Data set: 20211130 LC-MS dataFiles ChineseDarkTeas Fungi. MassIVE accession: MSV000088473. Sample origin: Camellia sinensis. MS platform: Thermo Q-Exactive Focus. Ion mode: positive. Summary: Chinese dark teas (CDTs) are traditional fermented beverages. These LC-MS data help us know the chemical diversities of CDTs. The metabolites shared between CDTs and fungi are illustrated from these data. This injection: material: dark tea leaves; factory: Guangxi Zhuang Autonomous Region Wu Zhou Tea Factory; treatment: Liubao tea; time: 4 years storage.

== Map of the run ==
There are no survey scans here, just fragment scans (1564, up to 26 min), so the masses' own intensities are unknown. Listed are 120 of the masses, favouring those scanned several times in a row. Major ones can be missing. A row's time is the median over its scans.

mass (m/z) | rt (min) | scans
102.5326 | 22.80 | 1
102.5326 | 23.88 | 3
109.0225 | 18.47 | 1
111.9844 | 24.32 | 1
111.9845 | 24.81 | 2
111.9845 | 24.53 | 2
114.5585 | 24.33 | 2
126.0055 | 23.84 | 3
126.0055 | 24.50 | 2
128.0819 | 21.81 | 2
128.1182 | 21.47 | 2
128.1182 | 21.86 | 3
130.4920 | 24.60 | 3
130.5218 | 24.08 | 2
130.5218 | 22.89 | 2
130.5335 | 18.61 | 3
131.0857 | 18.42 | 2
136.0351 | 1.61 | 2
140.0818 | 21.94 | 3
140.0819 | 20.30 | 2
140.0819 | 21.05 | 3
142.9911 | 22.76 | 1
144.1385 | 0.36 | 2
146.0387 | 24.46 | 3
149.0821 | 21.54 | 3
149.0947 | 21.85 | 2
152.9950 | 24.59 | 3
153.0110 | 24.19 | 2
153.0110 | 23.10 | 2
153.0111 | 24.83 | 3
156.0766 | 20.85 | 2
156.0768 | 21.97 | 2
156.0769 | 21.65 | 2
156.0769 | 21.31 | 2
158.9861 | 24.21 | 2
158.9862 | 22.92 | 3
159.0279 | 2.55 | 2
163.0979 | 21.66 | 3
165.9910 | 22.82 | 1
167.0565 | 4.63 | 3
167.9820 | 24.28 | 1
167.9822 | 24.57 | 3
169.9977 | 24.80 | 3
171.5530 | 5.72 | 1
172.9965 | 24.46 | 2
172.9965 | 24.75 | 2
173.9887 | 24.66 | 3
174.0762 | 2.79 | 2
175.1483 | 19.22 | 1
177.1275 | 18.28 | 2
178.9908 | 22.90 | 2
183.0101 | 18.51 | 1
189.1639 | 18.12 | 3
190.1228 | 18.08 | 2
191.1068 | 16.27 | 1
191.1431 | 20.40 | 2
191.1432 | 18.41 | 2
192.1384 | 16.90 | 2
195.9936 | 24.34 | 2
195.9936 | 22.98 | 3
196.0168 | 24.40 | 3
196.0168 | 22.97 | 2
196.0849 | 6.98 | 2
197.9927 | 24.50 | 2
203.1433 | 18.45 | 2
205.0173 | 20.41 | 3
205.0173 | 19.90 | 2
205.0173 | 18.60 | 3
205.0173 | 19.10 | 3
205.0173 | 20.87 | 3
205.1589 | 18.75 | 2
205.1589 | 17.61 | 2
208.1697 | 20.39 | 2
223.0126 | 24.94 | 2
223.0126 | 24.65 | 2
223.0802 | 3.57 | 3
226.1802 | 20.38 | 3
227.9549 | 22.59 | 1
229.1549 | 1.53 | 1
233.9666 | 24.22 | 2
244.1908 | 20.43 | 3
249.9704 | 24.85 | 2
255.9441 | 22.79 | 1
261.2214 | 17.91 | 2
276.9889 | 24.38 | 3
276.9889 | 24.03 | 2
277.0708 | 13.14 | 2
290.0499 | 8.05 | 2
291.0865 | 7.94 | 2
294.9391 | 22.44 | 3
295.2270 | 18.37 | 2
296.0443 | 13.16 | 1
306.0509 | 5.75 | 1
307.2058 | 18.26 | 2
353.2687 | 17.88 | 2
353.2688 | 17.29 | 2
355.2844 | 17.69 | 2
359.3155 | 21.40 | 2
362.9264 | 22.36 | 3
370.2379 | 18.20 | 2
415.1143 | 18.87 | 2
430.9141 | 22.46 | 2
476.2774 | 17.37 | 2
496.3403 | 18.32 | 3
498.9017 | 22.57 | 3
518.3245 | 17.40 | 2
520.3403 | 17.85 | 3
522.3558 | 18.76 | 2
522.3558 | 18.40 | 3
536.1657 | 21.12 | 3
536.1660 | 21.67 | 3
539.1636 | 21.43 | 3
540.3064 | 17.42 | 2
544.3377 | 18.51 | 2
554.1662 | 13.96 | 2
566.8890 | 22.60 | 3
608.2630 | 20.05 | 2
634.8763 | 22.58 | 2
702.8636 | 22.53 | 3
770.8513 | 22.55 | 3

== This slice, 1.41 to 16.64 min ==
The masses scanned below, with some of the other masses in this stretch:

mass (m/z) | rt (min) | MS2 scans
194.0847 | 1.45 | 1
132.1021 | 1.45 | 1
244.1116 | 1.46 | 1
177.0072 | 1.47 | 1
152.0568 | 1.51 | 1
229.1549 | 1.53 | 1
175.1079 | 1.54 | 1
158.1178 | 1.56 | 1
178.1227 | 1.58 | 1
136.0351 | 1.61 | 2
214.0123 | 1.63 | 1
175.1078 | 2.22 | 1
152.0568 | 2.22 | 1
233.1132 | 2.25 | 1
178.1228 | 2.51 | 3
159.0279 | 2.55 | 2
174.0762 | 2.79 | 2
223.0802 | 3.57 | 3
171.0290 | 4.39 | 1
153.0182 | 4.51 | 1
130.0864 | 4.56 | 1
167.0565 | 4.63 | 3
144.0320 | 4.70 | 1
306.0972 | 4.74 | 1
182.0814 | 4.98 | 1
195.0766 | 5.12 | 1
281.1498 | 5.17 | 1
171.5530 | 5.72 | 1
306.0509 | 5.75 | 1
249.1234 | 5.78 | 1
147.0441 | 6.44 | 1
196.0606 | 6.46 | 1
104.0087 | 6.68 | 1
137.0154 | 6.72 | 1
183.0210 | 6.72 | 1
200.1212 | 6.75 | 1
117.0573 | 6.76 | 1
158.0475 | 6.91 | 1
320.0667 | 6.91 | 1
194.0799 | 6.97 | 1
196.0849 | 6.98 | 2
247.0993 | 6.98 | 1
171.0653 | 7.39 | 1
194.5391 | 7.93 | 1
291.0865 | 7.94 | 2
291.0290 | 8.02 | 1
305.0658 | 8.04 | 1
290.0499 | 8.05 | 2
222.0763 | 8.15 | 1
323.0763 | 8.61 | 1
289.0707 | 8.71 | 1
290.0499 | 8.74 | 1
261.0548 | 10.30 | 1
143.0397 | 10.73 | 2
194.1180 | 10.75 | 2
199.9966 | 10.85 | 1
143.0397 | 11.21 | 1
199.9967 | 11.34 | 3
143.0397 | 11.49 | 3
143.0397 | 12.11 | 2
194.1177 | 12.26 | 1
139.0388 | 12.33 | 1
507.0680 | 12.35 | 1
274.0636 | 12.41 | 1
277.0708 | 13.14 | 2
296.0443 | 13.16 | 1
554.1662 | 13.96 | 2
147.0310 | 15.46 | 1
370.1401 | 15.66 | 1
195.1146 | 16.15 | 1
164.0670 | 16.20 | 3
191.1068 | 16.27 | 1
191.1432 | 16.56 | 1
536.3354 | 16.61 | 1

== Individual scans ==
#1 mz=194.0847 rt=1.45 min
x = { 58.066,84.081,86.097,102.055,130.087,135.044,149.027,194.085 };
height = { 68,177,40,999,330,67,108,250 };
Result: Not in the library, but it fragments like Methionine sulfoxide (CS(=O)CCC(N)C(=O)O) offset by +28.0313 = +C2H4. Formula C7H15NO3S, [M+H]+. The link is tentative.
Assigned peaks:
58.066 C3H8N+
84.081 C5H10N+
86.097 C5H12N+
102.055 C4H8NO2+ loss of C3H8OS
130.087 C6H12NO2+ loss of CH4OS
149.027 C5H9O3S+ loss of C2H7N
194.085 C7H16NO3S+ (precursor)

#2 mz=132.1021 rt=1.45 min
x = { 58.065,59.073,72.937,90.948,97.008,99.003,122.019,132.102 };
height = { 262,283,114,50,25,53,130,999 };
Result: Composition C6H14NO2+; not identified further. Estimated probability 1.00.
Possible structures (probability):
Alanine betaine, CC(C(=O)[O-])[N+](C)(C)C as [M+H]+ (0.37)
Beta-alanine betaine, C[N+](C)(C)CCC(=O)[O-] as [M+H]+ (0.05)
(3-hydroxy-2-oxopropyl)-trimethylazanium, C[N+](C)(C)CC(=O)CO as [M]+ (0.05)
(1-hydroxy-2-oxopropyl)-trimethylazanium, CC(=O)C(O)[N+](C)(C)C as [M]+ (0.04)
not listed (0.49)
Assigned peaks:
58.065 C3H8N+ loss of C3H6O2
132.102 C6H14NO2+ (precursor)

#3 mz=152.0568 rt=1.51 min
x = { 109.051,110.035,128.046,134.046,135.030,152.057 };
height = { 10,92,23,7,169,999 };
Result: guanine, C5H5N5O, [M+H]+, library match (level 2). SMILES Nc1nc(=O)c2[nH]cnc2[nH]1.
Assigned peaks:
109.051 C4H5N4+ loss of HNCO
110.035 C4H4N3O+ loss of CH2N2
134.046 C5H4N5+ loss of H2O
135.030 C5H3N4O+ loss of NH3
152.057 C5H6N5O+ (precursor)

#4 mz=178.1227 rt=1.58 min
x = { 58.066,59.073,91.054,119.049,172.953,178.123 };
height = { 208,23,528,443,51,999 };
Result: Composition C11H16NO+; not identified further. Estimated probability 1.00.
Possible structures for C11H16NO [M]+ (probability):
(3-formylphenyl)methyl-trimethylazanium, C[N+](C)(C)Cc1cccc(C=O)c1 (0.34)
(2-formylphenyl)methyl-trimethylazanium, C[N+](C)(C)Cc1ccccc1C=O (0.27)
trimethyl(phenacyl)azanium, C[N+](C)(C)CC(=O)c1ccccc1 (0.16)
(4-formylphenyl)methyl-trimethylazanium, C[N+](C)(C)Cc1ccc(C=O)cc1 (0.04)
not listed (0.19)
Assigned peaks:
58.066 C3H8N+
91.054 C7H7+ loss of C4H9NO
119.049 C8H7O+ loss of C3H9N
178.123 C11H16NO+ (precursor)

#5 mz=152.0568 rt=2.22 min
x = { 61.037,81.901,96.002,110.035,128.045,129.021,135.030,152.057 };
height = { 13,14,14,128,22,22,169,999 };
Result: Composition C5H6N5O+; not identified further. Estimated probability 1.00.
Assigned peaks:
110.035 C4H4N3O+ loss of CH2N2
135.030 C5H3N4O+ loss of NH3
152.057 C5H6N5O+ (precursor)

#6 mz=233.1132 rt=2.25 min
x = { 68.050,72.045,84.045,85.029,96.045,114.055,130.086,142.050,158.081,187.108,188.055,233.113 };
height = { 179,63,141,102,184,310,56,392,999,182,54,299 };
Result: Ion C9H17N2O5+, likely [M+H]+ of C9H16N2O5; structure open. Estimated probability 1.00. Class: Carboxylic acids and derivatives.
Assigned peaks:
68.050 C4H6N+
72.045 C3H6NO+
84.045 C4H6NO+
85.029 C4H5O2+
96.045 C5H6NO+
114.055 C5H8NO2+
130.086 C6H12NO2+
142.050 C6H8NO3+ loss of C3H9NO2
158.081 C7H12NO3+ loss of C2H5NO2
187.108 C8H15N2O3+ loss of CH2O2
188.055 C7H10NO5+ loss of C2H7N
233.113 C9H17N2O5+ (precursor)

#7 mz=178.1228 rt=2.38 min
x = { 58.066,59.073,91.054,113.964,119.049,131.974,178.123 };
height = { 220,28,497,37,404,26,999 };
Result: Composition C11H16NO+; not identified further. Estimated probability 1.00.
Possible structures for C11H16NO [M]+ (probability):
(3-formylphenyl)methyl-trimethylazanium, C[N+](C)(C)Cc1cccc(C=O)c1 (0.34)
(2-formylphenyl)methyl-trimethylazanium, C[N+](C)(C)Cc1ccccc1C=O (0.27)
trimethyl(phenacyl)azanium, C[N+](C)(C)CC(=O)c1ccccc1 (0.16)
(4-formylphenyl)methyl-trimethylazanium, C[N+](C)(C)Cc1ccc(C=O)cc1 (0.04)
not listed (0.19)
Assigned peaks:
58.066 C3H8N+
91.054 C7H7+ loss of C4H9NO
119.049 C8H7O+ loss of C3H9N
178.123 C11H16NO+ (precursor)

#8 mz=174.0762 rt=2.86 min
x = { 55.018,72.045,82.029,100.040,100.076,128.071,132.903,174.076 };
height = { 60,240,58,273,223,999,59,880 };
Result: Composition C7H12NO4+; not identified further. Estimated probability 0.99.
Assigned peaks:
55.018 C3H3O+
72.045 C3H6NO+
82.029 C4H4NO+ loss of C3H8O3
100.040 C4H6NO2+ loss of C3H6O2
100.076 C5H10NO+ loss of C2H2O3
128.071 C6H10NO2+ loss of CH2O2
174.076 C7H12NO4+ (precursor)

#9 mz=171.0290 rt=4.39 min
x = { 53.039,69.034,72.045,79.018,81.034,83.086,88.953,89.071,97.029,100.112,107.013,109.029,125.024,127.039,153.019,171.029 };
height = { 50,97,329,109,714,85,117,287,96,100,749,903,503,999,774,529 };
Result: C7H6O5, seen as [M+H]+. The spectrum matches Gallic acid, O=C(O)c1cc(O)c(O)c(O)c1 (MSI level 2).
Assigned peaks:
53.039 C4H5+
69.034 C4H5O+
81.034 C5H5O+ loss of C2H2O4
97.029 C5H5O2+ loss of C2H2O3
109.029 C6H5O2+ loss of CH2O3
125.024 C6H5O3+ loss of CH2O2
127.039 C6H7O3+ loss of CO2
153.019 C7H5O4+ loss of H2O
171.029 C7H7O5+ (precursor)

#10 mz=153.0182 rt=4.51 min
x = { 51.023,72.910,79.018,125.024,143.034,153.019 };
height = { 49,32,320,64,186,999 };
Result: C7H6O5, seen as [M+H-H2O]+; assigned to Gallic acid, O=C(O)c1cc(O)c(O)c(O)c1. Estimated probability 0.90.
Possible structures for C7H6O5 [M+H-H2O]+ (probability):
Gallic acid, O=C(O)c1cc(O)c(O)c(O)c1 (0.90)
not listed (0.10)
Assigned peaks:
51.023 C4H3+
79.018 C5H3O+ loss of C2H2O3
125.024 C6H5O3+ loss of CO
153.019 C7H5O4+ (precursor)

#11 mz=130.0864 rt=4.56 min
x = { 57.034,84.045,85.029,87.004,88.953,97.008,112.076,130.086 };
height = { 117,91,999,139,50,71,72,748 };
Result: Composition C6H12NO2+; not identified further. Estimated probability 1.00.
Assigned peaks:
57.034 C3H5O+ loss of C3H7NO
84.045 C4H6NO+ loss of C2H6O
85.029 C4H5O2+ loss of C2H7N
112.076 C6H10NO+ loss of H2O
130.086 C6H12NO2+ (precursor)

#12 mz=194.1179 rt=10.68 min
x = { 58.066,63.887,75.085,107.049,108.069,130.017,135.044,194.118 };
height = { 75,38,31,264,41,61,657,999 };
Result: Ion C11H16NO2+, likely [M]+ of C11H16NO2; structure open. Estimated probability 0.86.
Possible structures for C11H16NO2 [M]+ (probability):
(4-carboxyphenyl)methyl-trimethylazanium, C[N+](C)(C)Cc1ccc(C(=O)O)cc1 (0.51)
(3-carboxyphenyl)methyl-trimethylazanium, C[N+](C)(C)Cc1cccc(C(=O)O)c1 (0.06)
not listed (0.43)
Assigned peaks:
58.066 C3H8N+
107.049 C7H7O+ loss of C4H9NO
135.044 C8H7O2+ loss of C3H9N
194.118 C11H16NO2+ (precursor)

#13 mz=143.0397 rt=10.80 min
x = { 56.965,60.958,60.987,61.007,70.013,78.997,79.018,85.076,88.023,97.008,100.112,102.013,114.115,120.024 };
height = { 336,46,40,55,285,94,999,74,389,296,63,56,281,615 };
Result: No confident formula. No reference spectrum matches.

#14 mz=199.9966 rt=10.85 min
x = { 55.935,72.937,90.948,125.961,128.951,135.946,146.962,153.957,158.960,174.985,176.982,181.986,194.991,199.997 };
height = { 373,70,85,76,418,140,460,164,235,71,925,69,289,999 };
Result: Reads as inorganic or metal-containing ion. Estimated probability 0.80.

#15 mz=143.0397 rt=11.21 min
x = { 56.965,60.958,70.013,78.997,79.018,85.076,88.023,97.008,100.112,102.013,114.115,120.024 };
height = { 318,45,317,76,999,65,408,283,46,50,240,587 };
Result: No confident formula. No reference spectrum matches.

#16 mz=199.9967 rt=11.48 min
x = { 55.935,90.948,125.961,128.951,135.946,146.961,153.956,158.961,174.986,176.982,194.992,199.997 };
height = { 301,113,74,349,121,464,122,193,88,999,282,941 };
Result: Reads as inorganic or metal-containing ion. Estimated probability 0.80.

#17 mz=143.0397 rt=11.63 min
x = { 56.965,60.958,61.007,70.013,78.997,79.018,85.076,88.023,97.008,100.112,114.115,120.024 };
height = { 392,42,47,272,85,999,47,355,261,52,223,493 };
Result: No confident formula. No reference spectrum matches.

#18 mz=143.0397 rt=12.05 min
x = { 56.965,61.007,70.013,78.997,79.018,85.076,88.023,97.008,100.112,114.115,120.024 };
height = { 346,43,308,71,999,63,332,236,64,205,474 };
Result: No confident formula. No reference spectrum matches.

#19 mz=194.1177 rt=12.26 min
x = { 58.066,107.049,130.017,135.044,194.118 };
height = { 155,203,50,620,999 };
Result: Ion C11H16NO2+, likely [M]+ of C11H16NO2; structure open. Estimated probability 0.87.
Possible structures for C11H16NO2 [M]+ (probability):
(4-carboxyphenyl)methyl-trimethylazanium, C[N+](C)(C)Cc1ccc(C(=O)O)cc1 (0.52)
(3-carboxyphenyl)methyl-trimethylazanium, C[N+](C)(C)Cc1cccc(C(=O)O)c1 (0.06)
not listed (0.42)
Assigned peaks:
58.066 C3H8N+
107.049 C7H7O+ loss of C4H9NO
135.044 C8H7O2+ loss of C3H9N
194.118 C11H16NO2+ (precursor)

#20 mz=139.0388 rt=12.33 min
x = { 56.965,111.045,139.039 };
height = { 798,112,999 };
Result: Tentative composition C7H7O3+. A better scan would help confirm this.

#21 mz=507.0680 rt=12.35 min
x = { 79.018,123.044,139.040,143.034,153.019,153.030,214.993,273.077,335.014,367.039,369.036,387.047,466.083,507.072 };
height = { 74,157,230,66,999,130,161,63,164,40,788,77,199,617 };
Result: Low-mass fragments fit 153.030 C6H5N2O3+, 143.034 C6H7O4+, 139.040 C7H7O3+, 123.044 C7H7O2+, 79.018 C5H3O+. No confident formula. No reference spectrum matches.

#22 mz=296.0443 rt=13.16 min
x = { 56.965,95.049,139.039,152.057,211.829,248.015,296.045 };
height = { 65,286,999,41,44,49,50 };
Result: Low-mass fragments fit 139.039 C7H7O3+, 95.049 C6H7O+. No confident formula. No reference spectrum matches.

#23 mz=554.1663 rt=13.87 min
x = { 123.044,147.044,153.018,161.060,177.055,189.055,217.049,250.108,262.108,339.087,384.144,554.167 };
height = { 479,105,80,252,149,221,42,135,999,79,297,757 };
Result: [M+H]+ of C28H27NO11; best candidate, uncertain: Purines I-IV gallate, CCN1C(=O)CCC1c1c(O)cc(O)c2c1OC(c1ccc(O)c(O)c1)C(OC(=O)c1cc(O)c(O)c(O)c1)C2. Estimated probability 0.60. Class: Flavonoids.
Possible structures for C28H27NO11 [M+H]+ (probability):
Purines I-IV gallate, CCN1C(=O)CCC1c1c(O)cc(O)c2c1OC(c1ccc(O)c(O)c1)C(OC(=O)c1cc(O)c(O)c(O)c1)C2 (0.60)
not listed (0.40)
Assigned peaks:
123.044 C7H7O2+
147.044 C9H7O2+
153.018 C7H5O4+
161.060 C10H9O2+
177.055 C10H9O3+
189.055 C11H9O3+
217.049 C12H9O4+
250.108 C13H16NO4+
262.108 C14H16NO4+
339.087 C19H15O6+
384.144 C21H22NO6+
554.167 C28H28NO11+ (precursor)

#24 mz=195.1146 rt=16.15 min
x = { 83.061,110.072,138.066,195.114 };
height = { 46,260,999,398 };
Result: No confident formula. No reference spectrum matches.

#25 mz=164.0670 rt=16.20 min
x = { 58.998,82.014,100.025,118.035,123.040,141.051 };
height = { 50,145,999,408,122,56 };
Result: Reads as magnesium adduct ion (MgC6H10N3O+). Estimated probability 0.56.

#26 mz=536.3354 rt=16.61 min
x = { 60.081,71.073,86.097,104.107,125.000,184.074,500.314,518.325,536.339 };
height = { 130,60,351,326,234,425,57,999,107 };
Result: Tentatively the lipid LPC 18:2;O (C26H50NO8P, [M+H]+). Estimated probability 0.91.
Assigned peaks:
60.081 C3H10N+
86.097 C5H12N+
104.107 C5H14NO+
125.000 C2H6O4P+
184.074 C5H15NO4P+
500.314 C26H47NO6P+ loss of 2 H2O
518.325 C26H49NO7P+ loss of H2O
536.339 C26H51NO8P+ (precursor)

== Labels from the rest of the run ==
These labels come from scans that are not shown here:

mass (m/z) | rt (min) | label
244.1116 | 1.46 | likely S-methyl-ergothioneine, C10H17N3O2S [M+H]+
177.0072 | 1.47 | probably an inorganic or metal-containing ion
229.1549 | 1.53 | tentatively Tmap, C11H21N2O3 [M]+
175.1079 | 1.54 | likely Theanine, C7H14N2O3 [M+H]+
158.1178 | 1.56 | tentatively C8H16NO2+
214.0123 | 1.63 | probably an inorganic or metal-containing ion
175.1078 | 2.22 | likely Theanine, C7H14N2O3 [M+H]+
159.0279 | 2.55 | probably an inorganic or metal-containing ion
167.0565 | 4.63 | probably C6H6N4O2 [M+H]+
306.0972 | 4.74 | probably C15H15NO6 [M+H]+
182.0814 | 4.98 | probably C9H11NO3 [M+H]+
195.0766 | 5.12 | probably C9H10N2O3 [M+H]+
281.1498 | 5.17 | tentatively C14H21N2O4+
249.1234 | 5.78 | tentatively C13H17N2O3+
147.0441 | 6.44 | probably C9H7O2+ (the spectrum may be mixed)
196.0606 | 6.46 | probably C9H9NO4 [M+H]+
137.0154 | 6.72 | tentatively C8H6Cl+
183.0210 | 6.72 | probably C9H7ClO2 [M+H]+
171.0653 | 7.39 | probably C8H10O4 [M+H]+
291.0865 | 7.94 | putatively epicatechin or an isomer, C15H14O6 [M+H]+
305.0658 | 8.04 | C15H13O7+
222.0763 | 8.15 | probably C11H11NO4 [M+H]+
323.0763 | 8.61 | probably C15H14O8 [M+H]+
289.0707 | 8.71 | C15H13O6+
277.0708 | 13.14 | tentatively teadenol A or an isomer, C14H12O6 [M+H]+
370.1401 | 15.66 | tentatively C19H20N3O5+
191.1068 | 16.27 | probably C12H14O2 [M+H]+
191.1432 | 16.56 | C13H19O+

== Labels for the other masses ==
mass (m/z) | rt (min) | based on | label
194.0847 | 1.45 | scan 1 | probably C7H15NO3S [M+H]+
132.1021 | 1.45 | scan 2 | C6H14NO2+
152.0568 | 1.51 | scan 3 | putatively guanine, C5H5N5O [M+H]+
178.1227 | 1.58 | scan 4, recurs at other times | C11H16NO+ (perhaps background, or a peak's tail)
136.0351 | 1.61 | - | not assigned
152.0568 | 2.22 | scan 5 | C5H6N5O+
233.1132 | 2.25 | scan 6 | probably C9H16N2O5 [M+H]+
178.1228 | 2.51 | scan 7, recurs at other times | C11H16NO+ (perhaps background, or a peak's tail)
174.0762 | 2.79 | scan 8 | C7H12NO4+
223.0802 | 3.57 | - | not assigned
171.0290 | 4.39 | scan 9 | putatively Gallic acid, C7H6O5 [M+H]+
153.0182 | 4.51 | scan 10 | Gallic acid, C7H6O5 [M+H-H2O]+
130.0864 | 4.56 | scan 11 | C6H12NO2+
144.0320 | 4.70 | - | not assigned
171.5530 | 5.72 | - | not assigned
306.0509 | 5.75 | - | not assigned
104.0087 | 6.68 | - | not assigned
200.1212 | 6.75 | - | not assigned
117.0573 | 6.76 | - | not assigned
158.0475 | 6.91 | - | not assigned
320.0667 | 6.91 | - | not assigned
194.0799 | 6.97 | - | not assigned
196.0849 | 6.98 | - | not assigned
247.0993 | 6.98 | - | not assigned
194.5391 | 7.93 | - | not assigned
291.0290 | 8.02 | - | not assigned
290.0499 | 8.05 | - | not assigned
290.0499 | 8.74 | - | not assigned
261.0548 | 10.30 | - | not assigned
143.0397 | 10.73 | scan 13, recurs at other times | not assigned (perhaps background, or a peak's tail)
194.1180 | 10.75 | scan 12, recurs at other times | probably C11H16NO2 [M]+ (perhaps background, or a peak's tail)
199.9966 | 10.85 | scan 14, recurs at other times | probably an inorganic or metal-containing ion (perhaps background, or a peak's tail)
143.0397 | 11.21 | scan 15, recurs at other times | not assigned (perhaps background, or a peak's tail)
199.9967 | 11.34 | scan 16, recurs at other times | probably an inorganic or metal-containing ion (perhaps background, or a peak's tail)
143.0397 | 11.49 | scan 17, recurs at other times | not assigned (perhaps background, or a peak's tail)
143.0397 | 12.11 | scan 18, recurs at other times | not assigned (perhaps background, or a peak's tail)
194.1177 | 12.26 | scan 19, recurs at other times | probably C11H16NO2 [M]+ (perhaps background, or a peak's tail)
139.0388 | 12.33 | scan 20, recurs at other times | tentatively C7H7O3+ (perhaps background, or a peak's tail)
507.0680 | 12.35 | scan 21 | not assigned
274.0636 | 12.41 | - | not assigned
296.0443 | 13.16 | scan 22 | not assigned
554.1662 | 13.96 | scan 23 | tentatively Purines I-IV gallate, C28H27NO11 [M+H]+
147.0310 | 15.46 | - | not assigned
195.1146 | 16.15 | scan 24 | not assigned
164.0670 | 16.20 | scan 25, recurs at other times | probably a magnesium adduct ion (perhaps background, or a peak's tail)
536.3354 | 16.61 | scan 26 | tentatively LPC 18:2;O, C26H50NO8P [M+H]+